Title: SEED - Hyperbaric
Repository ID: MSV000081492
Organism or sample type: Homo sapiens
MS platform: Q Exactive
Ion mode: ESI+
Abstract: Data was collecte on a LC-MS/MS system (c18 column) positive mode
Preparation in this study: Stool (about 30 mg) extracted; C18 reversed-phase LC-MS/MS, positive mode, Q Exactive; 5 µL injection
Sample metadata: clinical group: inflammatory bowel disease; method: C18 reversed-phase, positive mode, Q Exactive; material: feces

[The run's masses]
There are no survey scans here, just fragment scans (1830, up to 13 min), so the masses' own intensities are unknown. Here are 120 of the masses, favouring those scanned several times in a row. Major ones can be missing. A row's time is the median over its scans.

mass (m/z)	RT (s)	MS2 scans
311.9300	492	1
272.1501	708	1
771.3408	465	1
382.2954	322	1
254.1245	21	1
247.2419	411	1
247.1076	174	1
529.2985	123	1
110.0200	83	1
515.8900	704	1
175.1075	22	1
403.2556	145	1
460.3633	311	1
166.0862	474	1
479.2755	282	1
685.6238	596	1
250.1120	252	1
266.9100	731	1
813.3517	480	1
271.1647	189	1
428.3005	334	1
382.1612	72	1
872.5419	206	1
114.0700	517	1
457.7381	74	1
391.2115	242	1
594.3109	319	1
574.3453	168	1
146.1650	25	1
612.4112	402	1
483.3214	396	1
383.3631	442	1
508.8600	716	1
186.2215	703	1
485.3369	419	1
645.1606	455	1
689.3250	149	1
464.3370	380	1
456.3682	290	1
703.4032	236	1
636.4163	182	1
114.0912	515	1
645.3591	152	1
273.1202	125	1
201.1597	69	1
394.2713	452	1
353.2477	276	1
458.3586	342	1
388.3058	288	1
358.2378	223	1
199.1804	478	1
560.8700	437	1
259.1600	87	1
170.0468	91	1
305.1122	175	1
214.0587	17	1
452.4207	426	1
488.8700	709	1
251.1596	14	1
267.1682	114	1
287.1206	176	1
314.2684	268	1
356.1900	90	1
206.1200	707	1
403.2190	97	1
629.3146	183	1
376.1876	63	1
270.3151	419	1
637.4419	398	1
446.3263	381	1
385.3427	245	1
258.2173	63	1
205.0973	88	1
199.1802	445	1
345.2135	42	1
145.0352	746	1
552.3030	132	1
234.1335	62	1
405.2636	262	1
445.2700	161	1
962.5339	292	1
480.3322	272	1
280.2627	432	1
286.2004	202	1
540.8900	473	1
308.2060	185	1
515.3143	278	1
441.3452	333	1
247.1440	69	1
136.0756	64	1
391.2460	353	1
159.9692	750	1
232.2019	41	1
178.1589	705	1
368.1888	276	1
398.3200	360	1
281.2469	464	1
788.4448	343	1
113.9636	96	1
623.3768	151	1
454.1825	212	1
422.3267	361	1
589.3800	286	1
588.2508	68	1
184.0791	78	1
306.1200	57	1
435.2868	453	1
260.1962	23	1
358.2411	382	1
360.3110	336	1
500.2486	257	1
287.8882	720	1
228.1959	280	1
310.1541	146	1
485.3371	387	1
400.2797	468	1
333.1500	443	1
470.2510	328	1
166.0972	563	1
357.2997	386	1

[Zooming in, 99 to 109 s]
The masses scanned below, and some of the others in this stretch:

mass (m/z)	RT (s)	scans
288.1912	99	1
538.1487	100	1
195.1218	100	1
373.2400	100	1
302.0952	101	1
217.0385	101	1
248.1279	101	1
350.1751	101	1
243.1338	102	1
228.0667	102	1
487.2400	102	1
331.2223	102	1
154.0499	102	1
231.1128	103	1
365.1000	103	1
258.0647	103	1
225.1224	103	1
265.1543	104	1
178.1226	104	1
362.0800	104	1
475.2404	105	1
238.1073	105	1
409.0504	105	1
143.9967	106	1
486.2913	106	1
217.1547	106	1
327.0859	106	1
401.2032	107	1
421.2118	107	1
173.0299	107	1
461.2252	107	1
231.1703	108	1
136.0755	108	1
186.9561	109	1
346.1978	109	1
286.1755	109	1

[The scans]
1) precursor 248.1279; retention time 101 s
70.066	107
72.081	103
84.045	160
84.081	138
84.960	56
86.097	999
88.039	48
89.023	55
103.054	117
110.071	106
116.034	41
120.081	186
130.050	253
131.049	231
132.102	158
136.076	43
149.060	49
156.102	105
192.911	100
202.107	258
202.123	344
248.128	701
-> Ion formula C14H18NO3+; adduct and structure open. Likely class: Carboxylic acids and derivatives.
Peak formulas, by exact mass: 70.066 = C4H8N+; 72.081 = C4H10N+; 84.045 = C4H6NO+; 84.081 = C5H10N+; 86.097 = C5H12N+; 88.039 = C3H6NO2+; 89.023 = C3H5O3+; 103.054 = C8H7+; 116.034 = C4H6NO3+; 120.081 = C8H10N+; 130.050 = C5H8NO3+; 131.049 = C9H7O+; 132.102 = C6H14NO2+; 136.076 = C8H10NO+; 149.060 = C9H9O2+ (C5H9NO lost); 156.102 = C8H14NO2+ (C6H4O lost); 202.123 = C13H16NO+ (CH2O2 lost); 248.128 = C14H18NO3+ (precursor)

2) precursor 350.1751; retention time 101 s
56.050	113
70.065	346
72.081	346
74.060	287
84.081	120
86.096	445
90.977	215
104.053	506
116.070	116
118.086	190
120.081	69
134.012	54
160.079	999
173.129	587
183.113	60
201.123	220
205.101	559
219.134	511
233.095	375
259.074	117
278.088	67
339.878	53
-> [M+H]+ of C14H27N3O5S; a weak lead is Met-Thr-Val, CSCCC(N)C(=O)NC(C(=O)NC(C(=O)O)C(C)C)C(C)O or something close to it.
Peak formulas, by exact mass: 56.050 = C3H6N+; 70.065 = C4H8N+; 72.081 = C4H10N+; 74.060 = C3H8NO+; 84.081 = C5H10N+; 86.096 = C5H12N+; 104.053 = C4H10NS+; 116.070 = C5H10NO2+; 118.086 = C5H12NO2+; 120.081 = C8H10N+; 160.079 = C7H14NOS+; 173.129 = C8H17N2O2+; 183.113 = C9H15N2O2+; 201.123 = C9H17N2O3+; 205.101 = C8H17N2O2S+; 219.134 = C9H19N2O4+; 233.095 = C9H17N2O3S+

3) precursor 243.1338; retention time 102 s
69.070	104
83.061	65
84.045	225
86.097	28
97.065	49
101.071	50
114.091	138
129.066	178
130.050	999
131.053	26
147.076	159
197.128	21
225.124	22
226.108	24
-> Likely formula C11H18N2O4 ([M+H]+, ion C11H19N2O4+). Likely class: Carboxylic acids and derivatives.
Peak formulas, by exact mass: 69.070 = C5H9+; 83.061 = C4H7N2+; 84.045 = C4H6NO+; 97.065 = C6H9O+; 101.071 = C4H9N2O+; 114.091 = C6H12NO+; 129.066 = C5H9N2O2+; 130.050 = C5H8NO3+; 147.076 = C5H11N2O3+ (C6H8O lost)

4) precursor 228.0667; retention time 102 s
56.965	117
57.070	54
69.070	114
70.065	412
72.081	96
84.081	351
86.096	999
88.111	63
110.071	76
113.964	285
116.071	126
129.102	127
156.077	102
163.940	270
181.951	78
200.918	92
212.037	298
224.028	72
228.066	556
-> Likely N-propanoyl-methionine, CCC(=O)NC(CCSC)C(=O)O (C8H15NO3S, [M+Na]+). Likely class: Carboxylic acids and derivatives. Another ion of the same compound would help confirm this.
Peak formulas, by exact mass: 57.070 = C4H9+; 69.070 = C5H9+; 70.065 = C4H8N+; 72.081 = C4H10N+; 84.081 = C5H10N+; 86.096 = C5H12N+; 116.071 = C5H10NO2+; 228.066 = C8H15NNaO3S+ (precursor)

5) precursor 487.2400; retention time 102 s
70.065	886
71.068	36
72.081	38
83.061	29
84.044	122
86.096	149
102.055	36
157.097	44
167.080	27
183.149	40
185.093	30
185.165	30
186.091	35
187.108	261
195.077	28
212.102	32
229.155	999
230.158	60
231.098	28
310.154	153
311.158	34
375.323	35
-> Likely formula C21H34N4O9 ([M+H]+, ion C21H35N4O9+). Likely class: Polypeptides.
Ranked candidates for C21H34N4O9 [M+H]+: 0.06 CCC(C)C(NC(=O)C1CCCN1C(=O)C(CCC(=O)O)NC(=O)C(N)CCC(=O)O)C(=O)O (in silico); 0.05 CC(C)CC(NC(=O)C1CCCN1C(=O)C(CCC(=O)O)NC(=O)C(N)CCC(=O)O)C(=O)O (in silico); 0.89 other
Peak formulas, by exact mass: 70.065 = C4H8N+; 84.044 = C4H6NO+; 86.096 = C5H12N+; 157.097 = C7H13N2O2+; 183.149 = C10H19N2O+; 187.108 = C8H15N2O3+; 229.155 = C11H21N2O3+; 310.154 = C18H20N3O2+

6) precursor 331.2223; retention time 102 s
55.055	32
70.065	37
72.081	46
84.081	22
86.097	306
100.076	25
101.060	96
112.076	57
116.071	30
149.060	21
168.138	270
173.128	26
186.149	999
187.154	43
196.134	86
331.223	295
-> Likely formula C16H30N2O5 ([M+H]+, ion C16H31N2O5+). Likely class: Carboxylic acids and derivatives.
Peak formulas, by exact mass: 72.081 = C4H10N+; 86.097 = C5H12N+; 101.060 = C5H9O2+; 112.076 = C6H10NO+; 168.138 = C10H18NO+; 186.149 = C10H20NO2+; 196.134 = C11H18NO2+; 331.223 = C16H31N2O5+ (precursor)

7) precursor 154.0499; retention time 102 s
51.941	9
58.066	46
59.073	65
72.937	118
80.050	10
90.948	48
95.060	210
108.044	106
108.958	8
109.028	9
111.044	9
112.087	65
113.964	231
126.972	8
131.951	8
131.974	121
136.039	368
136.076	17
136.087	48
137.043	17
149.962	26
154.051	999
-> [M+H]+ of C7H7NO3; a weak lead is 5-Aminosalicylic acid, Nc1ccc(O)c(C(=O)O)c1 or something close to it.

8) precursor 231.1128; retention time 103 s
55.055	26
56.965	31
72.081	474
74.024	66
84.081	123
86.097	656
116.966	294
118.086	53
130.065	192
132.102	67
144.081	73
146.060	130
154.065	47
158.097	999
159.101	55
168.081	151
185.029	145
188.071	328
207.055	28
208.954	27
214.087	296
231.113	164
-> [M+H]+ of C13H14N2O2. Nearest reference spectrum Tetrahydroharman-3-carboxylic acid, CC1NC(C(=O)O)Cc2c1[nH]c1ccccc21; the fit is partial, so an isomer is as likely.
Peak formulas, by exact mass: 74.024 = C2H4NO2+; 130.065 = C9H8N+; 144.081 = C10H10N+ (C3H5NO2 lost); 146.060 = C9H8NO+ (C4H7NO lost); 154.065 = C11H8N+ (C2H7NO2 lost); 158.097 = C11H12N+ (C2H3NO2 lost); 168.081 = C12H10N+ (CH5NO2 lost); 188.071 = C11H10NO2+ (C2H5N lost); 214.087 = C13H12NO2+ (NH3 lost); 231.113 = C13H15N2O2+ (precursor)

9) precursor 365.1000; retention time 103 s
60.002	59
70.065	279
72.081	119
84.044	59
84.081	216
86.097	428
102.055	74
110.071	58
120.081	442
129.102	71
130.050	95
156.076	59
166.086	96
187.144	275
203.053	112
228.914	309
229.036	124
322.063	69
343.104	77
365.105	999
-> Fragments with one fitting formula: 130.050 C5H8NO3+, 129.102 C6H13N2O+, 120.081 C8H10N+, 110.071 C5H8N3+, 102.055 C4H8NO2+, 86.097 C5H12N+, 84.081 C5H10N+, 84.044 C4H6NO+, 72.081 C4H10N+, 70.065 C4H8N+. Possible markers: 120.081 (phenylalanine immonium), 86.097 (leucine or isoleucine immonium), 84.081 (lysine or pipecolate immonium).

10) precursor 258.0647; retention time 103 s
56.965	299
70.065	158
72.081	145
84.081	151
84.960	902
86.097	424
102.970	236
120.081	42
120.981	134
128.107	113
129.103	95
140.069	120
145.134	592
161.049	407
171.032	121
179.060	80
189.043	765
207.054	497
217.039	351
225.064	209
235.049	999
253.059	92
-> Reads as calcium adduct ion (CaC9H16NO5+).

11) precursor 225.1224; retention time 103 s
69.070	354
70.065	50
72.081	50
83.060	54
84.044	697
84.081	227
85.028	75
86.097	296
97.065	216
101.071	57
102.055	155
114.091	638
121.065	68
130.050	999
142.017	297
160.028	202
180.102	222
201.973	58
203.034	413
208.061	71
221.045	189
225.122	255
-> Elutes with scan 3, and together they fit one molecule, C11H18N2O4, as [M+H]+ there and [M+H-H2O]+ here. So this ion is probably C11H17N2O3+.
Peak formulas, by exact mass: 69.070 = C5H9+; 70.065 = C4H8N+; 72.081 = C4H10N+; 83.060 = C4H7N2+; 84.044 = C4H6NO+; 84.081 = C5H10N+; 85.028 = C4H5O2+; 86.097 = C5H12N+; 97.065 = C6H9O+; 101.071 = C4H9N2O+; 102.055 = C4H8NO2+; 114.091 = C6H12NO+; 121.065 = C8H9O+; 130.050 = C5H8NO3+ (C6H9N lost); 180.102 = C10H14NO2+ (CH3NO lost); 225.122 = C11H17N2O3+ (precursor)

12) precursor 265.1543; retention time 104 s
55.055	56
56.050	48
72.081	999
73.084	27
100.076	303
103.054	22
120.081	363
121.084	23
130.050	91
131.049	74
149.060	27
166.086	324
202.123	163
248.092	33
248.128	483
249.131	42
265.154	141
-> Likely formula C14H20N2O3 ([M+H]+, ion C14H21N2O3+).
Ranked candidates for C14H20N2O3 [M+H]+: 0.37 Valylphenylalanine, CC(C)C(N)C(=O)NC(Cc1ccccc1)C(=O)O; 0.63 other
Peak formulas, by exact mass: 55.055 = C4H7+; 56.050 = C3H6N+; 72.081 = C4H10N+; 100.076 = C5H10NO+; 120.081 = C8H10N+; 130.050 = C5H8NO3+; 131.049 = C9H7O+; 166.086 = C9H12NO2+ (C5H9NO lost); 202.123 = C13H16NO+ (CH5NO2 lost); 248.128 = C14H18NO3+ (NH3 lost); 265.154 = C14H21N2O3+ (precursor)

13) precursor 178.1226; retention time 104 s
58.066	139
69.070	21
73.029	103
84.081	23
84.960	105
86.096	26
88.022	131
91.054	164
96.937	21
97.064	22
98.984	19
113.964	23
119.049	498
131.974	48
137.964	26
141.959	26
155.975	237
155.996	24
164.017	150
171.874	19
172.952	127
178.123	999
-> Likely formula C11H15NO ([M+H]+, ion C11H16NO+).

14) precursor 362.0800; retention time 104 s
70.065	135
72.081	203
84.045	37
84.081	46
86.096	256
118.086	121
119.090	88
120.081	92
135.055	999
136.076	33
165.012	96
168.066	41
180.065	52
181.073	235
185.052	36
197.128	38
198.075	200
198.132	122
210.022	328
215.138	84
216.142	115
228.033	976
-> Likely formula C16H15N3O5S ([M+H]+, ion C16H16N3O5S+). Likely class: Benzimidazoles.
Ranked candidates for C16H15N3O5S [M+H]+: 0.19 COc1c(C(=O)O)cnc(CS(=O)c2nc3ccc(O)cc3[nH]2)c1C (in silico); 0.81 other
Peak formulas, by exact mass: 70.065 = C4H8N+; 72.081 = C4H10N+; 84.081 = C5H10N+; 120.081 = C8H10N+; 135.055 = C7H7N2O+; 165.012 = C7H5N2OS+; 168.066 = C8H10NO3+; 180.065 = C9H10NO3+; 181.073 = C9H11NO3+•; 198.075 = C9H12NO4+; 210.022 = C9H8NO3S+; 228.033 = C9H10NO4S+

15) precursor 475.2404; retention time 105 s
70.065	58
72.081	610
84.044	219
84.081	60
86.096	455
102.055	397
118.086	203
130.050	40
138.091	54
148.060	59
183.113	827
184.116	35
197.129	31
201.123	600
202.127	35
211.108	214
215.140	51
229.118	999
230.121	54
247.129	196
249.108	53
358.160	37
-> Likely formula C20H34N4O9 ([M+H]+, ion C20H35N4O9+). Likely class: Polypeptides.
Ranked candidates for C20H34N4O9 [M+H]+: 0.13 CC(C)C(NC(=O)C(CCC(=O)O)NC(=O)C(NC(=O)C(N)CCC(=O)O)C(C)C)C(=O)O (in silico); 0.87 other
Peak formulas, by exact mass: 70.065 = C4H8N+; 72.081 = C4H10N+; 84.044 = C4H6NO+; 84.081 = C5H10N+; 86.096 = C5H12N+; 102.055 = C4H8NO2+; 118.086 = C5H12NO2+; 130.050 = C5H8NO3+; 138.091 = C8H12NO+; 148.060 = C5H10NO4+; 183.113 = C9H15N2O2+; 201.123 = C9H17N2O3+; 211.108 = C10H15N2O3+; 215.140 = C10H19N2O3+; 229.118 = C10H17N2O4+; 247.129 = C10H19N2O5+; 249.108 = C9H17N2O6+

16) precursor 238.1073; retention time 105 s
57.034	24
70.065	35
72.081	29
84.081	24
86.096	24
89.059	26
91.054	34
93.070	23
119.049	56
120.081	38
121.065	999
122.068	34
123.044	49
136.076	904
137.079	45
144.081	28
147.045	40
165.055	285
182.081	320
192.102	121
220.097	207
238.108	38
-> Likely 3-(4-hydroxyphenyl)-2-(propanoylamino)propanoic acid, CCC(=O)NC(Cc1ccc(O)cc1)C(=O)O (C12H15NO4, [M+H]+). Likely class: Carboxylic acids and derivatives.
Ranked candidates for C12H15NO4 [M+H]+: 0.85 3-(4-hydroxyphenyl)-2-(propanoylamino)propanoic acid, CCC(=O)NC(Cc1ccc(O)cc1)C(=O)O; 0.07 [2-(4-hydroxyphenyl)-1-(propanoylamino)ethyl] formate, CCC(=O)NC(Cc1ccc(O)cc1)OC=O; 0.08 other
Peak formulas, by exact mass: 119.049 = C8H7O+; 121.065 = C8H9O+; 123.044 = C7H7O2+; 136.076 = C8H10NO+ tyrosine immonium; 147.045 = C9H7O2+ (C3H9NO2 lost); 165.055 = C9H9O3+ (C3H7NO lost); 182.081 = C9H12NO3+ (C3H4O lost); 192.102 = C11H14NO2+ (CH2O2 lost); 220.097 = C12H14NO3+ (H2O lost); 238.108 = C12H16NO4+ (precursor)

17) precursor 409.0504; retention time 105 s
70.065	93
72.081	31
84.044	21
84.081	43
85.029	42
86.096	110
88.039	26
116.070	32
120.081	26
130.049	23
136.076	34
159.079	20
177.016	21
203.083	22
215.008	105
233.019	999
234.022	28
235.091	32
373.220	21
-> Precursor loses C6H8O6 to 233.019. Fragments with one fitting formula: 86.096 C5H12N+, 70.065 C4H8N+.

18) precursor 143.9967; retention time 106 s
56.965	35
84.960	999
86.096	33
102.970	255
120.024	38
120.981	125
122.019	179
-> Reads as inorganic or metal-containing ion.

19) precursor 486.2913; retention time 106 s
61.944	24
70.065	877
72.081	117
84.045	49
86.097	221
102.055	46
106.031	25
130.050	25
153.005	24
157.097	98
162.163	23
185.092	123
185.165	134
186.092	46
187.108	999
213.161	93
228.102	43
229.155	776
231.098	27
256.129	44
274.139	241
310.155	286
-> Likely formula C22H39N5O7 ([M+H]+, ion C22H40N5O7+). Likely class: Polypeptides.
Ranked candidates for C22H39N5O7 [M+H]+: 0.11 CC(C)CC(NC(=O)C(N)C(C)C)C(=O)NC(CO)C(=O)N1CCCC1C(=O)NC(C)C(=O)O; 0.03 CCC(C)C(NC(=O)C(N)C(C)C)C(=O)NC(CO)C(=O)N1CCCC1C(=O)NC(C)C(=O)O (in silico); 0.86 other
Peak formulas, by exact mass: 70.065 = C4H8N+; 72.081 = C4H10N+; 84.045 = C4H6NO+; 86.097 = C5H12N+; 102.055 = C4H8NO2+; 157.097 = C7H13N2O2+; 185.092 = C8H13N2O3+; 185.165 = C10H21N2O+; 186.092 = C12H12NO+; 187.108 = C8H15N2O3+; 228.102 = C14H14NO2+; 229.155 = C11H21N2O3+; 256.129 = C11H18N3O4+; 274.139 = C11H20N3O5+

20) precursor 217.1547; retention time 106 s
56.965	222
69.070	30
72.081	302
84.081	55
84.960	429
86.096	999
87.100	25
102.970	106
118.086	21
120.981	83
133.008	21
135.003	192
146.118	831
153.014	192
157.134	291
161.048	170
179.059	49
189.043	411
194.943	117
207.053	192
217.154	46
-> Likely formula C10H20N2O3 ([M+H]+, ion C10H21N2O3+). Likely class: Carboxylic acids and derivatives. A better scan would help confirm this.
Ranked candidates for C10H20N2O3 [M+H]+: 0.16 Valylvaline, CC(C)C(N)C(=O)NC(C(=O)O)C(C)C; 0.84 other
Peak formulas, by exact mass: 72.081 = C4H10N+; 84.081 = C5H10N+; 86.096 = C5H12N+; 146.118 = C7H16NO2+ (C3H5NO lost); 157.134 = C8H17N2O+ (C2H4O2 lost); 217.154 = C10H21N2O3+ (precursor)

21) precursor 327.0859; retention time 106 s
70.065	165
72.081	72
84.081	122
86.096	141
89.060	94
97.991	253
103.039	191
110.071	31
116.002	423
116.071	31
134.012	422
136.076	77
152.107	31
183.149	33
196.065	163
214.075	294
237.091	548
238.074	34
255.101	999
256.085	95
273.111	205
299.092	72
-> Fragments with one fitting formula: 136.076 C8H10NO+, 103.039 C4H7O3+, 89.060 C4H9O2+, 86.096 C5H12N+, 84.081 C5H10N+, 72.081 C4H10N+, 70.065 C4H8N+. Possible markers: 70.065 (proline immonium).

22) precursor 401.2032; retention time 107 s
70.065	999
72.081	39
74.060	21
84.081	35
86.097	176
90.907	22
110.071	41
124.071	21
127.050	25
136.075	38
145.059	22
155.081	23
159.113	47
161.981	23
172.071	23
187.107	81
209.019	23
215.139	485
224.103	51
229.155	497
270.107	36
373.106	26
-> Likely formula C17H28N4O7 ([M+H]+, ion C17H29N4O7+). Likely class: Polypeptides.
Ranked candidates for C17H28N4O7 [M+H]+: 0.09 CCC(C)C(NC(=O)C1CCCN1C(=O)CNC(=O)C(N)CC(=O)O)C(=O)O (in silico); 0.04 CC(C)CC(NC(=O)C1CCCN1C(=O)CNC(=O)C(N)CC(=O)O)C(=O)O (in silico); 0.87 other
Peak formulas, by exact mass: 70.065 = C4H8N+; 86.097 = C5H12N+; 110.071 = C5H8N3+; 159.113 = C7H15N2O2+; 187.107 = C8H15N2O3+; 215.139 = C10H19N2O3+; 224.103 = C10H14N3O3+; 229.155 = C11H21N2O3+

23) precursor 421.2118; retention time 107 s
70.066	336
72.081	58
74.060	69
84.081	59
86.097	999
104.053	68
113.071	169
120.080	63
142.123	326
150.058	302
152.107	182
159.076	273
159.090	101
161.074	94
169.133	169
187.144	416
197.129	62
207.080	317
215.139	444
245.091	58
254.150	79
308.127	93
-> Best ion formula, uncertain: C17H33N4O6S+.
Peak formulas, by exact mass: 70.066 = C4H8N+; 72.081 = C4H10N+; 74.060 = C3H8NO+; 84.081 = C5H10N+; 86.097 = C5H12N+; 104.053 = C4H10NS+; 113.071 = C5H9N2O+; 120.080 = C8H10N+; 142.123 = C8H16NO+; 150.058 = C5H12NO2S+; 152.107 = C9H14NO+; 159.076 = C6H11N2O3+; 161.074 = C6H13N2OS+; 169.133 = C9H17N2O+; 187.144 = C9H19N2O2+; 197.129 = C10H17N2O2+; 215.139 = C10H19N2O3+; 245.091 = C5H17N4O5S+; 254.150 = C12H20N3O3+; 308.127 = C11H22N3O5S+

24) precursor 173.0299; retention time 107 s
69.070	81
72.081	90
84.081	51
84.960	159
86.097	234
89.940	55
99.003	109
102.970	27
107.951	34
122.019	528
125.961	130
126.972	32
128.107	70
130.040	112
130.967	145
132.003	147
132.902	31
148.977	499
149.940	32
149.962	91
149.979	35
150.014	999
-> Reads as inorganic or metal-containing ion. A better scan would help confirm this.

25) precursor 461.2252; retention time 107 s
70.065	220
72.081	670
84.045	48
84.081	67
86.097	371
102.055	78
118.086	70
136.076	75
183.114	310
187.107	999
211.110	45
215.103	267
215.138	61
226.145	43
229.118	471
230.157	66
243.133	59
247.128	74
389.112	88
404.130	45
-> Likely formula C19H32N4O9 ([M+H]+, ion C19H33N4O9+). Likely class: Polypeptides.
Peak formulas, by exact mass: 70.065 = C4H8N+; 72.081 = C4H10N+; 84.045 = C4H6NO+; 84.081 = C5H10N+; 86.097 = C5H12N+; 102.055 = C4H8NO2+; 118.086 = C5H12NO2+; 136.076 = C8H10NO+; 183.114 = C9H15N2O2+; 187.107 = C8H15N2O3+; 215.103 = C9H15N2O4+; 226.145 = C12H20NO3+; 229.118 = C10H17N2O4+; 247.128 = C10H19N2O5+

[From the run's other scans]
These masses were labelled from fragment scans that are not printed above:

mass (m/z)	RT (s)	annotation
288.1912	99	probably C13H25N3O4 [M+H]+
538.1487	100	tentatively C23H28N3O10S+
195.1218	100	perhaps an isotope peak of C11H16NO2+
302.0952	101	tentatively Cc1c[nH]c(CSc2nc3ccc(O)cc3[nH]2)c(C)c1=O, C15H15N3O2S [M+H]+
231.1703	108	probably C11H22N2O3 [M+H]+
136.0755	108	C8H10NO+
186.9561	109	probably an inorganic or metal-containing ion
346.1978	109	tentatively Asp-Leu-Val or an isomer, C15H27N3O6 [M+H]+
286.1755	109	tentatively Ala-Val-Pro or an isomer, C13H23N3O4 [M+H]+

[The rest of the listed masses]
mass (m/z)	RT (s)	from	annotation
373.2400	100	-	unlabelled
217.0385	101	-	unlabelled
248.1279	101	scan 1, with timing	probably [M+H-NH3]+ of the molecule that gives 265.1543 (C14H20N2O3)
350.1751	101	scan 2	tentatively Met-Thr-Val or an isomer, C14H27N3O5S [M+H]+
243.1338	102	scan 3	probably C11H18N2O4 [M+H]+
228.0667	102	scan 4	likely N-propanoyl-methionine, C8H15NO3S [M+Na]+
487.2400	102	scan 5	probably C21H34N4O9 [M+H]+
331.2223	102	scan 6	probably C16H30N2O5 [M+H]+
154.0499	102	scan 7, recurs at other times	tentatively 5-Aminosalicylic acid or an isomer, C7H7NO3 [M+H]+ (perhaps background, or a peak's tail)
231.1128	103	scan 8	tentatively Tetrahydroharman-3-carboxylic acid or an isomer, C13H14N2O2 [M+H]+
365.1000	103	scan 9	unlabelled
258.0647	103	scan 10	probably a calcium adduct ion
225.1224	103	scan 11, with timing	probably [M+H-H2O]+ of the molecule that gives 243.1338 (C11H18N2O4)
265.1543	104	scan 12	probably C14H20N2O3 [M+H]+
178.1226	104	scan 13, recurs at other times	probably C11H15NO [M+H]+ (perhaps background, or a peak's tail)
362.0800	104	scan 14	probably C16H15N3O5S [M+H]+
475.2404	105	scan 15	probably C20H34N4O9 [M+H]+
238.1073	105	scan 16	likely 3-(4-hydroxyphenyl)-2-(propanoylamino)propanoic acid, C12H15NO4 [M+H]+
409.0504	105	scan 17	unlabelled
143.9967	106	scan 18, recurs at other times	probably an inorganic or metal-containing ion (perhaps background, or a peak's tail)
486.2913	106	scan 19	probably C22H39N5O7 [M+H]+
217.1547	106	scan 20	probably C10H20N2O3 [M+H]+
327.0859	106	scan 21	unlabelled
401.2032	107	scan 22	probably C17H28N4O7 [M+H]+
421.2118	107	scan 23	tentatively C17H33N4O6S+
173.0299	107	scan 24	probably an inorganic or metal-containing ion
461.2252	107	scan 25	probably C19H32N4O9 [M+H]+

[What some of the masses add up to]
- At 102 s, 2 masses probably come from one molecule, C11H18N2O4: 243.1338 [M+H]+ and 225.1224 [M+H-H2O]+.
- At 104 s, 2 masses probably come from one molecule, C14H20N2O3: 265.1543 [M+H]+ and 248.1279 [M+H-NH3]+.